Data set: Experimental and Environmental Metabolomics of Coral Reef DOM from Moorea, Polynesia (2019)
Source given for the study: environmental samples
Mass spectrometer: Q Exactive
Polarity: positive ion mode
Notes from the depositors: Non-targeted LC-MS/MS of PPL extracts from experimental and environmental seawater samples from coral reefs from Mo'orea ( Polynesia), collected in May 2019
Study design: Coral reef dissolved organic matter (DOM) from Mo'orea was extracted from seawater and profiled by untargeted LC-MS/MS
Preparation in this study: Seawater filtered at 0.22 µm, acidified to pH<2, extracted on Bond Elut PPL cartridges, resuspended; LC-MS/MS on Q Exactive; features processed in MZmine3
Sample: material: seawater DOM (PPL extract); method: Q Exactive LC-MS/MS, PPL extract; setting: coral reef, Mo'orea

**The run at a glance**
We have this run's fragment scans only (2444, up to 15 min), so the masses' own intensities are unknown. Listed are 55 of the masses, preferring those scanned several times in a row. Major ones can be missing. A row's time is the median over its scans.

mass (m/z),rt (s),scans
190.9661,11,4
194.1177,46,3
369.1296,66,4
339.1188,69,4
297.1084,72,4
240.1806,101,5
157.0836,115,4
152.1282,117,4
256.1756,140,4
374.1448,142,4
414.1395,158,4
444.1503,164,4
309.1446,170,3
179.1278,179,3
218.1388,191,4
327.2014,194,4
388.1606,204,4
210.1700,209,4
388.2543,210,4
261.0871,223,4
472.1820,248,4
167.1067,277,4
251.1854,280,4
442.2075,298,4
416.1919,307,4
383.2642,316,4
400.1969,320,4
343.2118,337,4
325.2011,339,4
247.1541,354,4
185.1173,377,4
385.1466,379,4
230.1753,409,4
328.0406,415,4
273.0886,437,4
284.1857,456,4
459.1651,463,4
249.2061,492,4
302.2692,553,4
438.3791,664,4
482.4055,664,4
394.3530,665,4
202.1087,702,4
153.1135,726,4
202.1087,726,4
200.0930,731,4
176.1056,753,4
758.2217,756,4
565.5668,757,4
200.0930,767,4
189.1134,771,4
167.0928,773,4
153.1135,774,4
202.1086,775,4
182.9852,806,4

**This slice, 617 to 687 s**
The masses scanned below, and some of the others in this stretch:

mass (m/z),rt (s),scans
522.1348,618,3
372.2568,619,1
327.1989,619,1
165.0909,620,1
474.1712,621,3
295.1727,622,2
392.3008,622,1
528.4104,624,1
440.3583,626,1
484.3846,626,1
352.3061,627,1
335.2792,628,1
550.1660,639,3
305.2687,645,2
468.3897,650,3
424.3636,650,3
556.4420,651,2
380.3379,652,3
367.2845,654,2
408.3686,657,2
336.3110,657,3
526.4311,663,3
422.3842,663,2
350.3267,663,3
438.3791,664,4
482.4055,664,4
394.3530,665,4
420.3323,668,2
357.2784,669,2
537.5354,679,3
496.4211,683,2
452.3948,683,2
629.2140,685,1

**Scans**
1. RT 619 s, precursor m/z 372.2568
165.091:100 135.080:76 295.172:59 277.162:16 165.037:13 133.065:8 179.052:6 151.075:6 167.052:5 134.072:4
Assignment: Tentative composition C20H38NO3S+.
Peak formulas, by exact mass: m/z 133.065 C9H9O+ | m/z 135.080 C9H11O+ | m/z 151.075 C9H11O2+ | m/z 165.037 C9H9OS+ | m/z 165.091 C10H13O2+ | m/z 167.052 C9H11OS+ | m/z 179.052 C10H11OS+ | m/z 277.162 C17H25OS+ | m/z 295.172 C17H27O2S+

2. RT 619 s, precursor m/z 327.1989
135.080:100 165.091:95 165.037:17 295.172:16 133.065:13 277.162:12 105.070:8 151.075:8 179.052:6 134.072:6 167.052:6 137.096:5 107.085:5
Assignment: The ion is C18H31O3S+.
Peak formulas, by exact mass: m/z 105.070 C8H9+ | m/z 107.085 C8H11+ | m/z 133.065 C9H9O+ | m/z 135.080 C9H11O+ | m/z 137.096 C9H13O+ | m/z 151.075 C9H11O2+ | m/z 165.037 C9H9OS+ | m/z 165.091 C10H13O2+ | m/z 167.052 C9H11OS+ | m/z 179.052 C10H11OS+ | m/z 277.162 C17H25OS+ | m/z 295.172 C17H27O2S+ (loss of CH4O)

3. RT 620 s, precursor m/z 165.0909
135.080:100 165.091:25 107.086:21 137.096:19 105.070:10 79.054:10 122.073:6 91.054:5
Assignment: The ion is C10H13O2+.
Peak formulas, by exact mass: m/z 79.054 C6H7+ (loss of C4H6O2) | m/z 91.054 C7H7+ (loss of C3H6O2) | m/z 105.070 C8H9+ (loss of C2H4O2) | m/z 107.086 C8H11+ (loss of C2H2O2) | m/z 135.080 C9H11O+ (loss of CH2O) | m/z 137.096 C9H13O+ (loss of CO) | m/z 165.091 precursor

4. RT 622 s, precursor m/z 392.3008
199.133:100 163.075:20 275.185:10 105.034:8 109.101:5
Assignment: Tentative composition C20H42NO6+.
Peak formulas, by exact mass: m/z 105.034 C7H5O+ | m/z 109.101 C8H13+ | m/z 163.075 C10H11O2+ | m/z 199.133 C11H19O3+ | m/z 275.185 C14H27O5+

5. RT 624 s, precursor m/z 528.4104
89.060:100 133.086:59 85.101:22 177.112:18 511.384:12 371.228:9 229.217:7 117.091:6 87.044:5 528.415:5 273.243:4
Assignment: C26H58NO9+; most likely C26H54O9 as [M+NH4]+. No structure assigned. Class: Organooxygen compounds.
Peak formulas, by exact mass: m/z 85.101 C6H13+ | m/z 87.044 C4H7O2+ | m/z 89.060 C4H9O2+ | m/z 117.091 C6H13O2+ | m/z 133.086 C6H13O3+ | m/z 177.112 C8H17O4+ | m/z 229.217 C14H29O2+ | m/z 273.243 C16H33O3+ | m/z 371.228 C16H35O9+ | m/z 511.384 C26H55O9+ (loss of NH3) | m/z 528.415 precursor
Ranked candidates for C26H54O9 [M+NH4]+: CCCCCCCCCCOCCOCCOCCOCCOCCOCCOCCOCCO (0.46) | CC(C)CCCCCCCOCCOCCOCCOCCOCCOCCOCCOCCO (0.05) | something else (0.49)

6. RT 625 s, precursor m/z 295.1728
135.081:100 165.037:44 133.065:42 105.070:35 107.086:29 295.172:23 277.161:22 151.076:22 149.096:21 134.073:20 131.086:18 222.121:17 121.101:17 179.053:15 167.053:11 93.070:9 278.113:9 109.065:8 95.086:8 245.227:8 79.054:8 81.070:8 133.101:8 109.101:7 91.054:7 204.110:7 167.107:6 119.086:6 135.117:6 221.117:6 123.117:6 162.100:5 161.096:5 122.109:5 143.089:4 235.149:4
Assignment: The ion is C17H27O2S+.
Peak formulas, by exact mass: m/z 79.054 C6H7+ | m/z 81.070 C6H9+ | m/z 91.054 C7H7+ | m/z 93.070 C7H9+ | m/z 95.086 C7H11+ | m/z 105.070 C8H9+ | m/z 107.086 C8H11+ | m/z 109.065 C7H9O+ | m/z 109.101 C8H13+ | m/z 119.086 C9H11+ | m/z 121.101 C9H13+ | m/z 123.117 C9H15+ | m/z 131.086 C10H11+ | m/z 133.065 C9H9O+ | m/z 133.101 C10H13+ | m/z 134.073 C9H10O+• | m/z 135.081 C9H11O+ | m/z 135.117 C10H15+ | m/z 143.089 C8H15S+ | m/z 149.096 C10H13O+ | m/z 151.076 C9H11O2+ | m/z 161.096 C11H13O+ | m/z 165.037 C9H9OS+ | m/z 167.053 C9H11OS+ | m/z 167.107 C10H15O2+ | m/z 179.053 C10H11OS+ | m/z 277.161 C17H25OS+ (loss of H2O) | m/z 295.172 precursor

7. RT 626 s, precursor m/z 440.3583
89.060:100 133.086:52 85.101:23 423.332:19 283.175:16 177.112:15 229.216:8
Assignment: C22H50NO7+; most likely C22H46O7 as [M+NH4]+. No structure assigned. Class: Organooxygen compounds.
Peak formulas, by exact mass: m/z 85.101 C6H13+ | m/z 89.060 C4H9O2+ | m/z 133.086 C6H13O3+ | m/z 177.112 C8H17O4+ | m/z 229.216 C14H29O2+ | m/z 283.175 C12H27O7+ | m/z 423.332 C22H47O7+ (loss of NH3)
Ranked candidates for C22H46O7 [M+NH4]+: CCCCCCCCCCOCCOCCOCCOCCOCCOCCO (0.45) | CC(C)CCCCCCCOCCOCCOCCOCCOCCOCCO (0.06) | something else (0.49)

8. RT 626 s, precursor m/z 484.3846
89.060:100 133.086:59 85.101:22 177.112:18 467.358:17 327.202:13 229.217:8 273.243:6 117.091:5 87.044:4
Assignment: C24H54NO8+; most likely C24H50O8 as [M+NH4]+. No structure assigned.
Peak formulas, by exact mass: m/z 85.101 C6H13+ | m/z 87.044 C4H7O2+ | m/z 89.060 C4H9O2+ | m/z 117.091 C6H13O2+ | m/z 133.086 C6H13O3+ | m/z 177.112 C8H17O4+ | m/z 229.217 C14H29O2+ | m/z 327.202 C14H31O8+ | m/z 467.358 C24H51O8+ (loss of NH3)
Ranked candidates for C24H50O8 [M+NH4]+: CCCCCCCCCCOCCOCCOCCOCCOCCOCCOCCO (0.50) | something else (0.50)

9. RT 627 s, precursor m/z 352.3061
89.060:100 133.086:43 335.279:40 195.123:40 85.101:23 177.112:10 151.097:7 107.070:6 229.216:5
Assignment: C18H42NO5+; most likely C18H38O5 as [M+NH4]+. No structure assigned. Class: Organooxygen compounds.
Peak formulas, by exact mass: m/z 85.101 C6H13+ | m/z 107.070 C4H11O3+ | m/z 151.097 C6H15O4+ | m/z 195.123 C8H19O5+ | m/z 335.279 C18H39O5+ (loss of NH3)
Ranked candidates for C18H38O5 [M+NH4]+: 2-[2-[2-(2-decoxyethoxy)ethoxy]ethoxy]ethanol, CCCCCCCCCCOCCOCCOCCOCCO (0.37) | 2-[2-[2-[2-(8-methylnonoxy)ethoxy]ethoxy]ethoxy]ethanol, CC(C)CCCCCCCOCCOCCOCCOCCO (0.05) | something else (0.58)

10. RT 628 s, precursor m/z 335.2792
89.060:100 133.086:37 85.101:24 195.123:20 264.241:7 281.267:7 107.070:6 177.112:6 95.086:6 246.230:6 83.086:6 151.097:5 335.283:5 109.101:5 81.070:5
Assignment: Comes out with scan 9, and the two masses fit one molecule, C18H38O5, as [M+NH4]+ there and [M+H]+ here. That would make the ion C18H39O5+.
Peak formulas, by exact mass: m/z 81.070 C6H9+ | m/z 83.086 C6H11+ | m/z 85.101 C6H13+ | m/z 95.086 C7H11+ | m/z 107.070 C4H11O3+ | m/z 109.101 C8H13+ | m/z 151.097 C6H15O4+ | m/z 195.123 C8H19O5+ | m/z 335.283 precursor

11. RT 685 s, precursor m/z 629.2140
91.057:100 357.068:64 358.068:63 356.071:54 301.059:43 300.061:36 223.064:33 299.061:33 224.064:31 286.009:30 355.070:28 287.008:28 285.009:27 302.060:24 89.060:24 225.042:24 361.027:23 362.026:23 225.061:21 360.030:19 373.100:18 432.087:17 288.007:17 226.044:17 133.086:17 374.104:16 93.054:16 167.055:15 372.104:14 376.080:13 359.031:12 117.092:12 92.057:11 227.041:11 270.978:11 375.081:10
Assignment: By mass alone: 133.086 C6H13O3+, 117.092 C6H13O2+, 93.054 C3H9O3+, 89.060 C4H9O2+. Possible markers: 133.086 (polyethylene glycol unit), 89.060 (polyethylene glycol unit).

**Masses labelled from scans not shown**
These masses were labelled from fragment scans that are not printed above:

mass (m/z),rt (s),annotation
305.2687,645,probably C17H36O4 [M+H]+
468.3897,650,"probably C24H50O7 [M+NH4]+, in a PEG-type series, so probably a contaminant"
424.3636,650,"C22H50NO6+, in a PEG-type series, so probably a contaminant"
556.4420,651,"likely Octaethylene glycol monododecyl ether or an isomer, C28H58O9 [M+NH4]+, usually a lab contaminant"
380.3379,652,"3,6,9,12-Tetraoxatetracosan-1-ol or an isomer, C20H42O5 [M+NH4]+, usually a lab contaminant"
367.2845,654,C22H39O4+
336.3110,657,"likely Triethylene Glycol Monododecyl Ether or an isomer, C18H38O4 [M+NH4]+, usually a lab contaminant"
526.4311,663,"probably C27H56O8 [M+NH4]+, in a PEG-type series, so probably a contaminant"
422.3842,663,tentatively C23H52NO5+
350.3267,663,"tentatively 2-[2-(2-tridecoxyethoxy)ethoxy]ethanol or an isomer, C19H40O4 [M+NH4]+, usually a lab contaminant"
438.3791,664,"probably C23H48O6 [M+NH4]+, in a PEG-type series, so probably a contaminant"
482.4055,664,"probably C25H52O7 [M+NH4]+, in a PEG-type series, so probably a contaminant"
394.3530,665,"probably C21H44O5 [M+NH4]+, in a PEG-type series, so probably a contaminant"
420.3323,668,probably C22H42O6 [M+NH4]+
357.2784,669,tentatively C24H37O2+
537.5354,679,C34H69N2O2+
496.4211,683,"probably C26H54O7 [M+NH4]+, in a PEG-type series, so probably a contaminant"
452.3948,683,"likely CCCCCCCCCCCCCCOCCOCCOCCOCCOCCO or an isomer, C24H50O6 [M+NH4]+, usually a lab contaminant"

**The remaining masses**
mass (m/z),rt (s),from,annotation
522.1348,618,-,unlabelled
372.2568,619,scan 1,tentatively C20H38NO3S+
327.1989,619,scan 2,C18H31O3S+
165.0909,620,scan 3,C10H13O2+
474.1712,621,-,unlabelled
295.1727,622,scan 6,C17H27O2S+
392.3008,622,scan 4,tentatively C20H42NO6+
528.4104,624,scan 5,probably C26H54O9 [M+NH4]+
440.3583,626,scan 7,probably C22H46O7 [M+NH4]+
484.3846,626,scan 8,probably C24H50O8 [M+NH4]+
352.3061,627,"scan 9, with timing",probably [M+NH4]+ of the molecule that gives 335.2792 (C18H38O5)
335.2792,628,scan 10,probably C18H38O5 [M+H]+
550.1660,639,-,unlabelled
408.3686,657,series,"probably an ethoxylated polymer, one of a series with steps of C2H4O"
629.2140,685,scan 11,unlabelled

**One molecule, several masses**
- At 628 s, 2 masses probably come from one molecule, C18H38O5: 335.2792 [M+H]+ and 352.3061 [M+NH4]+.